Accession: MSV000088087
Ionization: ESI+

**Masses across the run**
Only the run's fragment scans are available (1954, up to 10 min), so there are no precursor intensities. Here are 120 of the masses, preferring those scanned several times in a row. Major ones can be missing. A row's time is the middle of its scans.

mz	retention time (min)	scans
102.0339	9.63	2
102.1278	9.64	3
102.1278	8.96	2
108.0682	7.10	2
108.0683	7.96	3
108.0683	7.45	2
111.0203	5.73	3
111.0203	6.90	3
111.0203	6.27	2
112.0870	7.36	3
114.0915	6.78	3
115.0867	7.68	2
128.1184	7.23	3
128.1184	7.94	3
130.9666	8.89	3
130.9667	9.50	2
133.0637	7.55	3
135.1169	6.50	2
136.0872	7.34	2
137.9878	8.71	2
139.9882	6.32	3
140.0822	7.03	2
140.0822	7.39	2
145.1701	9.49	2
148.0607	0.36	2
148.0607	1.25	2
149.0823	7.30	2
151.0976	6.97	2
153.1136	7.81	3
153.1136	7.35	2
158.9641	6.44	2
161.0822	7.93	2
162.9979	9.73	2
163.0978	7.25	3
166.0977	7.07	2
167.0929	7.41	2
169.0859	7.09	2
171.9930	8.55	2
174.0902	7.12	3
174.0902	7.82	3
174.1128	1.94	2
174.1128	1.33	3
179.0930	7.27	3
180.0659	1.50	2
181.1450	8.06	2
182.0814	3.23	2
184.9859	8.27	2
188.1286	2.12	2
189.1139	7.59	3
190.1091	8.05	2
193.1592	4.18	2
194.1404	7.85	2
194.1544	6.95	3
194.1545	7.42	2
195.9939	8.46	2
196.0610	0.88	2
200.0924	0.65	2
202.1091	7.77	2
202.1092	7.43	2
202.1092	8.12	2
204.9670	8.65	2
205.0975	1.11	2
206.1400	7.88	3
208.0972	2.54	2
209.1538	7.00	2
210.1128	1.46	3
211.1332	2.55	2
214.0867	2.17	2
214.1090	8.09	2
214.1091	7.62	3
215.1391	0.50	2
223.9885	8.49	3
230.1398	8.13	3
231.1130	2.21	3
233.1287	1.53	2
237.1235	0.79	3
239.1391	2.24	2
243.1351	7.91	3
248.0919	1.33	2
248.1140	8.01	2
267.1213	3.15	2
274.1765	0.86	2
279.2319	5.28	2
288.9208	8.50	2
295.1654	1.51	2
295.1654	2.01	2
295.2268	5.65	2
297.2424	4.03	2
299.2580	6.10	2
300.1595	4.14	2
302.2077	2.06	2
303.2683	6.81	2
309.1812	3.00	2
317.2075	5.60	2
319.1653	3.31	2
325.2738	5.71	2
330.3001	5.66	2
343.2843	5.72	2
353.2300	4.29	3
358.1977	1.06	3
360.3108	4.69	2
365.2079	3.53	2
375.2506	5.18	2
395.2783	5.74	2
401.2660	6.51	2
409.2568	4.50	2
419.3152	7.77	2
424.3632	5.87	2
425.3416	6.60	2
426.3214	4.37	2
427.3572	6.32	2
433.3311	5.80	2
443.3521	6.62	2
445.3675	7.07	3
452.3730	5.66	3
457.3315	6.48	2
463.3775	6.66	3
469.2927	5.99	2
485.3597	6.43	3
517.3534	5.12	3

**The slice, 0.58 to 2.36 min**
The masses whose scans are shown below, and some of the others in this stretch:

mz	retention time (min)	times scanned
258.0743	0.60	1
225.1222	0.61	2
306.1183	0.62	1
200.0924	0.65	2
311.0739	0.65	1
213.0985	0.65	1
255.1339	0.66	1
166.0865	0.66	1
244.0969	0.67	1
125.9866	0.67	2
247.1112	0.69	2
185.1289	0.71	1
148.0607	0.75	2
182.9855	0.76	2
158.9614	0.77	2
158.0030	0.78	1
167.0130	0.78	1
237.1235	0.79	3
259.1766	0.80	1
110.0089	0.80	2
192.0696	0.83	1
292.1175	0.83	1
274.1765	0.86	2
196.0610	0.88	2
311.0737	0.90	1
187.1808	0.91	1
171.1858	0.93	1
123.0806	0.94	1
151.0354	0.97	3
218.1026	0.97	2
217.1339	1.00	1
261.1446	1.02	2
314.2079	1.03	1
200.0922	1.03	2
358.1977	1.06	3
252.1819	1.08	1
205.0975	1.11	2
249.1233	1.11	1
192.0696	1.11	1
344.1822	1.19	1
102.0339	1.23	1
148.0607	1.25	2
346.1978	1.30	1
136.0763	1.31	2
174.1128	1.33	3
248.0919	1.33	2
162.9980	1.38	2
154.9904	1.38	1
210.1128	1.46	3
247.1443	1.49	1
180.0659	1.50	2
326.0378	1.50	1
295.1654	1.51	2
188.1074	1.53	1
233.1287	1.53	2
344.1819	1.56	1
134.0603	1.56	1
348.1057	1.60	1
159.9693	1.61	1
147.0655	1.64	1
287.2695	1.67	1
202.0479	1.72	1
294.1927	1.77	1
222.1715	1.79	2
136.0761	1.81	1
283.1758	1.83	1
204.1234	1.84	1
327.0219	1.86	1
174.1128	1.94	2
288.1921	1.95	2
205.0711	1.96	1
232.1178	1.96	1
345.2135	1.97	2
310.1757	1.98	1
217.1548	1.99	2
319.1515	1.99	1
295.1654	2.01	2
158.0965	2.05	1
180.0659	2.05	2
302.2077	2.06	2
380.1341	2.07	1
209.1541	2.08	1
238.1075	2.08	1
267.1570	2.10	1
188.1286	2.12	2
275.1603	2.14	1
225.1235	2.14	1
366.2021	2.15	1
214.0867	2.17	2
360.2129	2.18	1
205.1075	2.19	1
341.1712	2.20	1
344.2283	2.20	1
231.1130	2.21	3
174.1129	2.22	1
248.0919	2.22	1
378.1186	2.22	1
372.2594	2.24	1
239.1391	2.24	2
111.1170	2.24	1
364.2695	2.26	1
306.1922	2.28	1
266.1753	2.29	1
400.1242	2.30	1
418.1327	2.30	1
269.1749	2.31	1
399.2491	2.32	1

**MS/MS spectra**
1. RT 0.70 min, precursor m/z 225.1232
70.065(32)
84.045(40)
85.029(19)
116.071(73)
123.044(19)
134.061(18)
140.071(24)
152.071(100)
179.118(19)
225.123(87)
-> C11H17N2O3+; most likely C11H16N2O3 as [M+H]+. No structure assigned. This scan alone may not settle the call. Confidence 0.77.
Peak formulas, by exact mass: 70.065 = C4H8N+; 84.045 = C4H6NO+; 85.029 = C4H5O2+; 116.071 = C5H10NO2+; 123.044 = C7H7O2+; 134.061 = C8H8NO+; 140.071 = C7H10NO2+; 152.071 = C8H10NO2+; 179.118 = C10H15N2O+; 225.123 = precursor

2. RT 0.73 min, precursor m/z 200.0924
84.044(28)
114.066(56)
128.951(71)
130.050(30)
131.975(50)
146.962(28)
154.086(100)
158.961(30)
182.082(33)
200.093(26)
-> Tentative composition C9H14NO4+.

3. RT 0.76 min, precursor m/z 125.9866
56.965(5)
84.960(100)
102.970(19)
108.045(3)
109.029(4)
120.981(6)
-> Reads as calcium adduct ion (CaC3H4NO2+). Confidence 0.65.

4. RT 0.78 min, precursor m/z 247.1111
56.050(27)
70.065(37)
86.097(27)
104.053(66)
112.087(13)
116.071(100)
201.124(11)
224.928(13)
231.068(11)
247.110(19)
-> [M+H]+ of C10H18N2O3S; probably Methionylproline, CSCCC(N)C(=O)N1CCCC1C(=O)O or a near isomer. Confidence 0.74. Likely class: Carboxylic acids and derivatives.
Peak formulas, by exact mass: 56.050 = C3H6N+; 70.065 = C4H8N+; 86.097 = C5H12N+; 104.053 = C4H10NS+; 116.071 = C5H10NO2+; 201.124 = C9H17N2O3+; 247.110 = precursor

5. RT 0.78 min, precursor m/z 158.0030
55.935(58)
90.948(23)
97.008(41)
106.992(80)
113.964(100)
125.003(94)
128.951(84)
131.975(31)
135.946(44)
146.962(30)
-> Reads as inorganic or metal-containing ion. Confidence 0.80.

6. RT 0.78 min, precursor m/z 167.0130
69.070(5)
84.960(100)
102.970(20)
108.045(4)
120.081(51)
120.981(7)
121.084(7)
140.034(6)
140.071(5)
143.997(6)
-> Reads as calcium adduct ion (CaC5H7N2O2+). Confidence 0.86.

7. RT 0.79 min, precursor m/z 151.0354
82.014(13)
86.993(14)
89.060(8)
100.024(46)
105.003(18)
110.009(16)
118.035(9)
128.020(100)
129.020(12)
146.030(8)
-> Reads as magnesium adduct ion (MgC5H7N2O2+). Confidence 0.79.

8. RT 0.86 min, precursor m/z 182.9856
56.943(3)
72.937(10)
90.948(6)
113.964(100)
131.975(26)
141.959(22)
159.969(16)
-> Reads as inorganic or metal-containing ion. Confidence 0.80.

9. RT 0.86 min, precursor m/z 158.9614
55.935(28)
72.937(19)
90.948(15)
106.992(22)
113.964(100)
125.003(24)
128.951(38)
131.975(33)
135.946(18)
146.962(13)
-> Reads as salt cluster ion. Confidence 0.80.

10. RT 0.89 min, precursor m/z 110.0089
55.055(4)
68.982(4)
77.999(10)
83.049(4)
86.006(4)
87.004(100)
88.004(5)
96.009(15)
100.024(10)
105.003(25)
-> Reads as magnesium adduct ion (MgC3H4NO2+). Confidence 0.94.

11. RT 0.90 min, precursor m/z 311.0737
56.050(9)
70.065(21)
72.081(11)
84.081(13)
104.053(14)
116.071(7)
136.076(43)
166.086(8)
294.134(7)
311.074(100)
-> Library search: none. No formula scored well. Small ions: 136.076 C8H10NO+, 116.071 C5H10NO2+, 84.081 C5H10N+, 72.081 C4H10N+, 70.065 C4H8N+, 56.050 C3H6N+. Commonly read as 136.076 (tyrosine immonium), 84.081 (lysine or pipecolate immonium), 70.065 (proline immonium), though other structures fit.

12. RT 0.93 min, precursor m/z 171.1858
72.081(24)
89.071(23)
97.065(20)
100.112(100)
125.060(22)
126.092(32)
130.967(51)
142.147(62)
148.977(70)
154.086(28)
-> C10H23N2+; most likely C10H22N2 as [M+H]+. No structure assigned. Some main peaks are unassigned, so the spectrum may be mixed.

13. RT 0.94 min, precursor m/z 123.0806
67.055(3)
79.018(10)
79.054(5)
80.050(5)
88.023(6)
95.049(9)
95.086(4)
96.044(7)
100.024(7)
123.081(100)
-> C8H11O+; most likely C8H10O as [M+H]+. No structure assigned.

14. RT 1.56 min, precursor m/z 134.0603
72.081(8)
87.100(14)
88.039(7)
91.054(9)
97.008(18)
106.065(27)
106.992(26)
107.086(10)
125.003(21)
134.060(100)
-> Ion formula C8H8NO+; adduct and structure open. Possibly formed in the source.

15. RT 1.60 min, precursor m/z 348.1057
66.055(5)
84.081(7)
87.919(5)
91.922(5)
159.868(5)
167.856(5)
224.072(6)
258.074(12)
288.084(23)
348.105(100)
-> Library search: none. Formula candidates: C10H23NO10P+ 0.21. Precursor loses C2H4O2 to 288.084. Small ions: 84.081 C5H10N+. Commonly read as 84.081 (lysine or pipecolate immonium), though other structures fit.

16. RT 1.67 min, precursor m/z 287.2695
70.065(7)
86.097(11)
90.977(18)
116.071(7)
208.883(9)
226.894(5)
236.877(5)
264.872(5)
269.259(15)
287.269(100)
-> Tentative composition C16H35N2O2+.

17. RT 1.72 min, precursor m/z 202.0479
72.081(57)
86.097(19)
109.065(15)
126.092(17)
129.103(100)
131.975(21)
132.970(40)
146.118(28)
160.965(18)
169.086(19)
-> Tentative composition C9H9NNaO3+. Another ion of the same compound would help confirm this. Some main peaks are unassigned, so the spectrum may be mixed.

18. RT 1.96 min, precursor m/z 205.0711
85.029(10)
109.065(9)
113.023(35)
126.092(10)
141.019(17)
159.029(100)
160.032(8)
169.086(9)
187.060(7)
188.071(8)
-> C8H13O6+; most likely C8H12O6 as [M+H]+. No structure assigned. Confidence 0.96.
Peak formulas, by exact mass: 85.029 = C4H5O2+; 109.065 = C7H9O+; 113.023 = C5H5O3+; 141.019 = C6H5O4+; 159.029 = C6H7O5+; 187.060 = C8H11O5+

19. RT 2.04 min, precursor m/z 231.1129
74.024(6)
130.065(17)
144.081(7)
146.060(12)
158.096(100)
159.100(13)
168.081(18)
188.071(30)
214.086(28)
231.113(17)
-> Neutral formula C13H14N2O2 ([M+H]+); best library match Tetrahydroharman-3-carboxylic acid, SMILES CC1NC(C(=O)O)Cc2c1[nH]c1ccccc21. Compound class: Alkaloids and derivatives > Harmala alkaloids.
Peak formulas, by exact mass: 74.024 = C2H4NO2+; 130.065 = C9H8N+ indolylmethyl (quinolinium); 144.081 = C10H10N+; 146.060 = C9H8NO+; 158.096 = C11H12N+; 168.081 = C12H10N+; 188.071 = C11H10NO2+; 214.086 = C13H12NO2+; 231.113 = precursor

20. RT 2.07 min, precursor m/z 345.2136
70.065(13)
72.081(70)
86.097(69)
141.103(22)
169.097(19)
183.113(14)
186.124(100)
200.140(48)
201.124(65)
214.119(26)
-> C15H29N4O5+; most likely C15H28N4O5 as [M+H]+. No structure assigned. Confidence 0.99.
Peak formulas, by exact mass: 70.065 = C4H8N+; 72.081 = C4H10N+; 86.097 = C5H12N+; 141.103 = C7H13N2O+; 169.097 = C8H13N2O2+; 183.113 = C9H15N2O2+; 186.124 = C8H16N3O2+; 200.140 = C9H18N3O2+; 201.124 = C9H17N2O3+; 214.119 = C9H16N3O3+

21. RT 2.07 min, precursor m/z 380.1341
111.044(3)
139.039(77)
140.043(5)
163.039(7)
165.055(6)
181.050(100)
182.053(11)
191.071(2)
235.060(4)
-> C18H22NO8+; most likely C18H18O8 as [M+NH4]+. No structure assigned. Confidence 0.99.
Peak formulas, by exact mass: 139.039 = C7H7O3+; 163.039 = C9H7O3+; 165.055 = C9H9O3+; 181.050 = C9H9O4+

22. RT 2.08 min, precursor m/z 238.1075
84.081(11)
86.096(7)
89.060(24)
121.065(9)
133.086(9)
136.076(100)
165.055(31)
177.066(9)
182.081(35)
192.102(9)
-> [M+H]+ of C12H15NO4; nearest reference CCC(=O)NC(Cc1ccc(O)cc1)C(=O)O, or a close isomer.
Peak formulas, by exact mass: 84.081 = C5H10N+; 86.096 = C5H12N+; 89.060 = C4H9O2+; 121.065 = C8H9O+; 133.086 = C6H13O3+; 136.076 = C8H10NO+; 165.055 = C9H9O3+; 182.081 = C9H12NO3+; 192.102 = C11H14NO2+

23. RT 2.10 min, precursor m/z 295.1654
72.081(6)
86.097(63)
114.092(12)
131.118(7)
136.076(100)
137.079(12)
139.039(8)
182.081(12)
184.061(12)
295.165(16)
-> H-Leu-Tyr-OH, CC(C)CC(N)C(=O)NC(Cc1ccc(O)cc1)C(=O)O or a close isomer (C15H22N2O4, [M+H]+). Confidence 0.93. Likely class: Carboxylic acids and derivatives.
Structure candidates for C15H22N2O4 [M+H]+, most likely first: 29% H-Leu-Tyr-OH, CC(C)CC(N)C(=O)NC(Cc1ccc(O)cc1)C(=O)O; 7% Ile-Tyr, CCC(C)C(N)C(=O)NC(Cc1ccc(O)cc1)C(=O)O; 64% something else
Peak formulas, by exact mass: 72.081 = C4H10N+; 86.097 = C5H12N+; 114.092 = C6H12NO+; 131.118 = C6H15N2O+; 136.076 = C8H10NO+; 139.039 = C7H7O3+; 182.081 = C9H12NO3+; 184.061 = C8H10NO4+; 295.165 = precursor

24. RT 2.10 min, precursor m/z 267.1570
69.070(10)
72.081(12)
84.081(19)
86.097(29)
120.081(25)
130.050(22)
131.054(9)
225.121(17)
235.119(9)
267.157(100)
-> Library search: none. No formula scored well. Small ions: 120.081 C8H10N+, 86.097 C5H12N+, 84.081 C5H10N+, 72.081 C4H10N+, 69.070 C5H9+. Commonly read as 120.081 (phenylalanine immonium), 86.097 (leucine or isoleucine immonium), 84.081 (lysine or pipecolate immonium), though other structures fit.

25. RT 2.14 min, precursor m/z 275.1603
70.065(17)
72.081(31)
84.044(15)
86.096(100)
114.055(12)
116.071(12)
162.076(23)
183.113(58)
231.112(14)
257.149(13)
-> C12H23N2O5+; most likely C12H22N2O5 as [M+H]+. No structure assigned. Confidence 0.99. Likely class: Carboxylic acids and derivatives.
Structure candidates for C12H22N2O5 [M+H]+, most likely first: 13% CC(=O)OC(C)C(NC(=O)C(N)CC(C)C)C(=O)O (in silico); 87% something else
Peak formulas, by exact mass: 70.065 = C4H8N+; 72.081 = C4H10N+; 84.044 = C4H6NO+; 86.096 = C5H12N+; 114.055 = C5H8NO2+; 116.071 = C5H10NO2+; 162.076 = C6H12NO4+; 183.113 = C9H15N2O2+; 257.149 = C12H21N2O4+

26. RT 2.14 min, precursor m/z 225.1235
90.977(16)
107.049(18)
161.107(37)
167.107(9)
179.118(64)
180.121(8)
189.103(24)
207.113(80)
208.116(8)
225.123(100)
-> Ion formula C11H17N2O3+; adduct and structure open. Confidence 1.00.
Peak formulas, by exact mass: 107.049 = C7H7O+; 161.107 = C10H13N2+; 167.107 = C10H15O2+; 179.118 = C10H15N2O+; 189.103 = C11H13N2O+; 207.113 = C11H15N2O2+; 225.123 = precursor

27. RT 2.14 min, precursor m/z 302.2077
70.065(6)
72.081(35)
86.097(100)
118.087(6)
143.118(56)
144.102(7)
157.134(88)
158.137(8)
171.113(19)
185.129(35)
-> C14H28N3O4+; most likely C14H27N3O4 as [M+H]+. No structure assigned. Confidence 1.00.
Peak formulas, by exact mass: 70.065 = C4H8N+; 72.081 = C4H10N+; 86.097 = C5H12N+; 118.087 = C5H12NO2+; 143.118 = C7H15N2O+; 144.102 = C7H14NO2+; 157.134 = C8H17N2O+; 171.113 = C8H15N2O2+; 185.129 = C9H17N2O2+

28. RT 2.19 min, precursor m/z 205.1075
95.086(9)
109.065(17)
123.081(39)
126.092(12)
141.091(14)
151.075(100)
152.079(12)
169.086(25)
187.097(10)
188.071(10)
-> C9H17O5+; most likely C9H16O5 as [M+H]+. No structure assigned. Confidence 0.94.
Structure candidates for C9H16O5 [M+H]+, most likely first: 13% 4-hydroxynonanedioic acid, O=C(O)CCCCC(O)CCC(=O)O; 87% something else
Peak formulas, by exact mass: 95.086 = C7H11+; 109.065 = C7H9O+; 123.081 = C8H11O+; 141.091 = C8H13O2+; 151.075 = C9H11O2+; 169.086 = C9H13O3+; 187.097 = C9H15O4+

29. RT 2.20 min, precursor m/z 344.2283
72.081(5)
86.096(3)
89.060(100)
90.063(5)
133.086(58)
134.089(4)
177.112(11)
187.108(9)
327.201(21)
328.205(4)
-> Best structure, with high confidence: heptaethylene glycol, OCCOCCOCCOCCOCCOCCOCCO (C14H30O8, [M+NH4]+). Confidence 0.96. Likely class: Organooxygen compounds.
Structure candidates for C14H30O8 [M+NH4]+, most likely first: 96% heptaethylene glycol, OCCOCCOCCOCCOCCOCCOCCO; 4% something else
Peak formulas, by exact mass: 89.060 = C4H9O2+; 133.086 = C6H13O3+; 177.112 = C8H17O4+; 327.201 = C14H31O8+

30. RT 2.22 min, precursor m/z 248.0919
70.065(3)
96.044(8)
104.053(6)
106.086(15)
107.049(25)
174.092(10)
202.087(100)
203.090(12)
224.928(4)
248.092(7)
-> Tentative composition C13H14NO4+. Confidence 0.78.
Peak formulas, by exact mass: 96.044 = C5H6NO+; 107.049 = C7H7O+; 174.092 = C11H12NO+; 202.087 = C12H12NO2+; 248.092 = precursor

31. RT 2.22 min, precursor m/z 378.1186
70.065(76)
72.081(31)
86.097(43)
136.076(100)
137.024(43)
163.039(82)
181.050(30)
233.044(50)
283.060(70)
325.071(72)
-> Ion formula C18H20NO8+; adduct and structure open. Confidence 0.99.
Peak formulas, by exact mass: 137.024 = C7H5O3+; 163.039 = C9H7O3+; 181.050 = C9H9O4+; 233.044 = C12H9O5+; 283.060 = C16H11O5+; 325.071 = C18H13O6+

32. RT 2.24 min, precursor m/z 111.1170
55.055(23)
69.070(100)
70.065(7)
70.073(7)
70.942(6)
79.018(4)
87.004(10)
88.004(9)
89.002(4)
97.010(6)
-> Ion formula C8H15+; adduct and structure open. Confidence 0.99.
Peak formulas, by exact mass: 55.055 = C4H7+; 69.070 = C5H9+

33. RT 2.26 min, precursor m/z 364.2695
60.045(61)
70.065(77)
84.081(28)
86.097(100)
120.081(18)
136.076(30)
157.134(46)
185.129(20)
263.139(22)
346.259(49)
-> Tentative composition C18H38NO6+. Confidence 0.84.
Structure candidates, most likely first: 7% Sorbitan monolaurate, CCCCCCCCCCCC(=O)OCC(O)C1OCC(O)C1O as [M+NH4]+; 3% OCCCC(O)CCCCCCCCC(O)C1NC(CO)C(O)C1O as [M+H]+; 90% something else
Peak formulas, by exact mass: 60.045 = C2H6NO+; 70.065 = C4H8N+; 84.081 = C5H10N+; 86.097 = C5H12N+; 120.081 = C8H10N+; 136.076 = C8H10NO+; 346.259 = C18H36NO5+

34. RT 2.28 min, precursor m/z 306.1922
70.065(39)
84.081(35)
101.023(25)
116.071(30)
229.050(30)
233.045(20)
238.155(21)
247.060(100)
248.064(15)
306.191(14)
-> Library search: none. No formula scored well. Small ions: 116.071 C5H10NO2+, 101.023 C4H5O3+, 84.081 C5H10N+, 70.065 C4H8N+. Commonly read as 84.081 (lysine or pipecolate immonium), 70.065 (proline immonium), though other structures fit.

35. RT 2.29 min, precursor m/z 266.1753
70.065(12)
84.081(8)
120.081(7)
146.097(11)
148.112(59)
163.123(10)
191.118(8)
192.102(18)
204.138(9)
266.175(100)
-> Ion formula C15H24NO3+; adduct and structure open. Confidence 0.99.
Peak formulas, by exact mass: 70.065 = C4H8N+; 84.081 = C5H10N+; 120.081 = C8H10N+; 146.097 = C10H12N+; 148.112 = C10H14N+; 192.102 = C11H14NO2+; 204.138 = C13H18NO+; 266.175 = precursor

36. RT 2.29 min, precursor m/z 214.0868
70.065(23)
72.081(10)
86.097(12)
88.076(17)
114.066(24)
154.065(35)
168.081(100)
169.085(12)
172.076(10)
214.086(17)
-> This mass peaks at the same time as that of scan 19, and together they fit one molecule, C13H14N2O2, as [M+H]+ there and [M+H-NH3]+ here. The ion is then C13H12NO2+.
Structure candidates for C13H11NO2 [M+H]+, most likely first: 47% balazipone, CC(=O)C(=Cc1cccc(C#N)c1)C(C)=O; 6% 5-(1H-indol-3-yl)penta-2,4-dienoic acid, O=C(O)C=CC=Cc1c[nH]c2ccccc12; 3% O=C(O)CC1c2ccccc2-n2cccc21 (in silico); 44% something else
Peak formulas, by exact mass: 154.065 = C11H8N+; 168.081 = C12H10N+; 172.076 = C11H10NO+; 214.086 = precursor

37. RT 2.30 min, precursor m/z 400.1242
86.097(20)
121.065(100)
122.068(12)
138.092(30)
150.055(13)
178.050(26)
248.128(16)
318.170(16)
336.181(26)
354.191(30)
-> Tentative composition C17H22NO10+. Confidence 0.80.
Structure candidates, most likely first: 18% CC(=O)OCC(OC(C)=O)C(OC(C)=O)C1OC(C(=O)O)=CC2OC(C)=NC21 as [M+H]+; 5% CC(=O)NC1C(O)C=C(C(=O)O)OC1C(OC(C)=O)C(COC(C)=O)OC(C)=O as [M+H-H2O]+; 3% C#CCNC(=O)C1OC(OC(C)=O)C(OC(C)=O)C(OC(C)=O)C1OC(C)=O as [M+H]+; 74% something else
Peak formulas, by exact mass: 86.097 = C5H12N+; 121.065 = C8H9O+; 138.092 = C8H12NO+; 150.055 = C8H8NO2+; 178.050 = C9H8NO3+; 248.128 = C14H18NO3+

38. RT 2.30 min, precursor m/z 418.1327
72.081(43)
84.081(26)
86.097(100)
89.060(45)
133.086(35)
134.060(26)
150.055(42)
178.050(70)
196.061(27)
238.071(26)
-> C17H24NO11+; most likely C17H23NO11 as [M+H]+. No structure assigned. Confidence 0.91.
Structure candidates for C17H23NO11 [M+H]+, most likely first: 11% CC(=O)NC1C(O)C=C(C(=O)O)OC1C(OC(C)=O)C(COC(C)=O)OC(C)=O; 89% something else
Peak formulas, by exact mass: 72.081 = C4H10N+; 84.081 = C5H10N+; 86.097 = C5H12N+; 89.060 = C4H9O2+; 133.086 = C6H13O3+; 134.060 = C8H8NO+; 150.055 = C8H8NO2+; 178.050 = C9H8NO3+; 196.061 = C9H10NO4+; 238.071 = C11H12NO5+

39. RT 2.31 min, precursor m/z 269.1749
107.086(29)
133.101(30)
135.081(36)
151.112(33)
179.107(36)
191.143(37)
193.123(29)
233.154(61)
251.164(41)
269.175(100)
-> Ion formula C15H25O4+; adduct and structure open. Confidence 1.00.
Peak formulas, by exact mass: 107.086 = C8H11+; 133.101 = C10H13+; 135.081 = C9H11O+; 151.112 = C10H15O+; 179.107 = C11H15O2+; 191.143 = C13H19O+; 193.123 = C12H17O2+; 233.154 = C15H21O2+; 251.164 = C15H23O3+; 269.175 = precursor

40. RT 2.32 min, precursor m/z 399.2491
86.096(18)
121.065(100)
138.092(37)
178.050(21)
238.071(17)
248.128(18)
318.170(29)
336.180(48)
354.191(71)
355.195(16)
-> C20H35N2O6+; most likely C20H31NO6 as [M+NH4]+. No structure assigned. Confidence 0.75.
Peak formulas, by exact mass: 86.096 = C5H12N+; 121.065 = C8H9O+; 138.092 = C8H12NO+; 178.050 = C9H8NO3+; 318.170 = C18H24NO4+; 336.180 = C18H26NO5+; 354.191 = C18H28NO6+

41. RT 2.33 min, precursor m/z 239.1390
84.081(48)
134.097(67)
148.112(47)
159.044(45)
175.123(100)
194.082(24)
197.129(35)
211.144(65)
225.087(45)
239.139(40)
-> C12H19N2O3+; most likely C12H18N2O3 as [M+H]+. No structure assigned. Confidence 0.76. Likely class: Carboxylic acids and derivatives.
Structure candidates for C12H18N2O3 [M+H]+, most likely first: 9% CC(=O)NC(CCCCn1cccc1)C(=O)O (in silico); 4% CC(=O)c1cccn1CCCCC(N)C(=O)O (in silico); 87% something else
Peak formulas, by exact mass: 84.081 = C5H10N+; 134.097 = C9H12N+; 148.112 = C10H14N+; 175.123 = C11H15N2+; 194.082 = C10H12NO3+; 197.129 = C10H17N2O2+; 211.144 = C11H19N2O2+; 239.139 = precursor

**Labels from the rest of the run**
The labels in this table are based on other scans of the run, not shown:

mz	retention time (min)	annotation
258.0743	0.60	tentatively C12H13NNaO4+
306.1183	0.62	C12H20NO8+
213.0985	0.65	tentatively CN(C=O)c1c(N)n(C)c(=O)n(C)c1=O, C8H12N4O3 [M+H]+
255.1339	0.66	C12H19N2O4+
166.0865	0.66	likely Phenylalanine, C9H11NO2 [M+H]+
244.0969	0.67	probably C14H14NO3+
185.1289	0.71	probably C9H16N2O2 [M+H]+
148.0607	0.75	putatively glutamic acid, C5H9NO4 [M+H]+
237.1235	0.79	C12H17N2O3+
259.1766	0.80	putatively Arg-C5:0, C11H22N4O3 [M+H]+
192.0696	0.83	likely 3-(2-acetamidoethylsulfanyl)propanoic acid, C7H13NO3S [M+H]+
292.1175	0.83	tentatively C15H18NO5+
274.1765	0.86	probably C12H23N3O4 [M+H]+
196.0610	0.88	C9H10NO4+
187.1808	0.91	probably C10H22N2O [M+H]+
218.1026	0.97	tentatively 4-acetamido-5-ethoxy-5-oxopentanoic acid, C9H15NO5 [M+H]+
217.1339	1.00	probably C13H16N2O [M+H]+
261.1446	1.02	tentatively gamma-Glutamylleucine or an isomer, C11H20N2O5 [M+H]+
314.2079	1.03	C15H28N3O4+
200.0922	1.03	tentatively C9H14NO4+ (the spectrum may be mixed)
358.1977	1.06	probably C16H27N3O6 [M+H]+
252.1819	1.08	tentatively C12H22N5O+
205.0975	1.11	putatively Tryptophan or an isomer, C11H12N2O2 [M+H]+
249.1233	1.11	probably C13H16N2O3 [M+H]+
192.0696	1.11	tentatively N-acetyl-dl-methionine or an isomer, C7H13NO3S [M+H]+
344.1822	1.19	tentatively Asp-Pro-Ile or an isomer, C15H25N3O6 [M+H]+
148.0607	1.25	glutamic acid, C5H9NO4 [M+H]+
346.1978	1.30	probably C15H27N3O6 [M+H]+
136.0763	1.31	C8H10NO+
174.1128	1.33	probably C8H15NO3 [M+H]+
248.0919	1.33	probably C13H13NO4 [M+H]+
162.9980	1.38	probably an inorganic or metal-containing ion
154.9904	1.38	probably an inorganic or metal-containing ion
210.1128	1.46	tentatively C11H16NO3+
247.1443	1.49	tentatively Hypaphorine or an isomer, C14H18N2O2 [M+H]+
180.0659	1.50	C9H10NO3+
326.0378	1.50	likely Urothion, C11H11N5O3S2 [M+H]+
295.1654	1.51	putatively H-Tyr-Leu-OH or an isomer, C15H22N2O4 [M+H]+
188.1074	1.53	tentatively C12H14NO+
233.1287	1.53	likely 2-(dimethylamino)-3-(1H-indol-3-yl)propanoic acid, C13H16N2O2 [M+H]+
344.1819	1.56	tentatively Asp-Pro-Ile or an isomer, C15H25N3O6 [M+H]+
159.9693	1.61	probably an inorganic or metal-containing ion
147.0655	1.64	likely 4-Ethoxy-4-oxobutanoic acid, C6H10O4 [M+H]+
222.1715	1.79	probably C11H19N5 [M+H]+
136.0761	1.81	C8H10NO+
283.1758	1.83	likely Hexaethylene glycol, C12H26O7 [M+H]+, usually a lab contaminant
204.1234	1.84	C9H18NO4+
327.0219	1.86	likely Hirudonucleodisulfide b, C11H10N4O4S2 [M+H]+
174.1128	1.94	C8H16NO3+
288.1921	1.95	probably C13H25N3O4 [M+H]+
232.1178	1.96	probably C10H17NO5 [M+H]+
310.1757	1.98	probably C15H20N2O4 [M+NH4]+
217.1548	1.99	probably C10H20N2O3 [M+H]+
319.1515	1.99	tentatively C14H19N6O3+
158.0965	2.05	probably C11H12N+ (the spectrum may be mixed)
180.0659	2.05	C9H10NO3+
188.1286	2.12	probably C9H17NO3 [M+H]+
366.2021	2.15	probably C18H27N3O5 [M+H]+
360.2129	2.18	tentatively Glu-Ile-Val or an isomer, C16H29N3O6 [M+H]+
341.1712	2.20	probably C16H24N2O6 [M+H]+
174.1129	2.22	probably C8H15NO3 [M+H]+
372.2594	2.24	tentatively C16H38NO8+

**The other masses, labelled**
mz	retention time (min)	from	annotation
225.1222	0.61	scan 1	probably C11H16N2O3 [M+H]+
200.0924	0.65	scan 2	tentatively C9H14NO4+
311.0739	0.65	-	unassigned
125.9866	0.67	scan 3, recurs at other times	probably a calcium adduct ion (perhaps background, or a peak's tail)
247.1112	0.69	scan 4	likely Methionylproline or an isomer, C10H18N2O3S [M+H]+
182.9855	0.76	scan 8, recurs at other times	probably an inorganic or metal-containing ion (perhaps background, or a peak's tail)
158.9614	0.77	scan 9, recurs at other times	probably a salt cluster ion (perhaps background, or a peak's tail)
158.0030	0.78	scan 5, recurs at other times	probably an inorganic or metal-containing ion (perhaps background, or a peak's tail)
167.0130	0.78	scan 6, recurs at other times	probably a calcium adduct ion (perhaps background, or a peak's tail)
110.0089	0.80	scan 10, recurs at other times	probably a magnesium adduct ion (perhaps background, or a peak's tail)
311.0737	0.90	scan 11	unassigned
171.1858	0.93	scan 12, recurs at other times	probably C10H22N2 [M+H]+ (the spectrum may be mixed) (perhaps background, or a peak's tail)
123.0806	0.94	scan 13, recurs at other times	probably C8H10O [M+H]+ (perhaps background, or a peak's tail)
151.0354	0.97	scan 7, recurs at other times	probably a magnesium adduct ion (perhaps background, or a peak's tail)
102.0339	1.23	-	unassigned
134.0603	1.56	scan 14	probably C8H8NO+
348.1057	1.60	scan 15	unassigned
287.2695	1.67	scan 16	tentatively C16H35N2O2+
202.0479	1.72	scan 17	tentatively C9H9NNaO3+ (the spectrum may be mixed)
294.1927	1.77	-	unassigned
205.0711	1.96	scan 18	probably C8H12O6 [M+H]+
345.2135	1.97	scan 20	probably C15H28N4O5 [M+H]+
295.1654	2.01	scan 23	H-Leu-Tyr-OH or an isomer, C15H22N2O4 [M+H]+
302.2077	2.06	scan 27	probably C14H27N3O4 [M+H]+
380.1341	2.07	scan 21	probably C18H18O8 [M+NH4]+
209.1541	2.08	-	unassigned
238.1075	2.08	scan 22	tentatively CCC(=O)NC(Cc1ccc(O)cc1)C(=O)O or an isomer, C12H15NO4 [M+H]+
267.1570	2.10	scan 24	unassigned
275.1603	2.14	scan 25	probably C12H22N2O5 [M+H]+
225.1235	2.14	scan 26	C11H17N2O3+
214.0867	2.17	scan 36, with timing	probably [M+H-NH3]+ of the molecule that gives 231.1130 (putatively Tetrahydroharman-3-carboxylic acid)
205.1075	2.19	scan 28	probably C9H16O5 [M+H]+
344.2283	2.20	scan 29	heptaethylene glycol, C14H30O8 [M+NH4]+, usually a lab contaminant
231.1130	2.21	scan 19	putatively Tetrahydroharman-3-carboxylic acid, C13H14N2O2 [M+H]+
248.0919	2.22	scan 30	tentatively C13H14NO4+
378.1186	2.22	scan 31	C18H20NO8+
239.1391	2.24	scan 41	probably C12H18N2O3 [M+H]+
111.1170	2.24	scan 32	C8H15+
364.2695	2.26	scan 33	tentatively C18H38NO6+
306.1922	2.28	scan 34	unassigned
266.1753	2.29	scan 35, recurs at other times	C15H24NO3+ (perhaps background, or a peak's tail)
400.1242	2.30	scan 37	tentatively C17H22NO10+
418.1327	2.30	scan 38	probably C17H23NO11 [M+H]+
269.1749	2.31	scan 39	C15H25O4+
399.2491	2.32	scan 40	probably C20H31NO6 [M+NH4]+

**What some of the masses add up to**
- At 2.21 min, 2 masses probably come from one molecule, putatively Tetrahydroharman-3-carboxylic acid (C13H14N2O2): 231.1130 [M+H]+ and 214.0867 [M+H-NH3]+.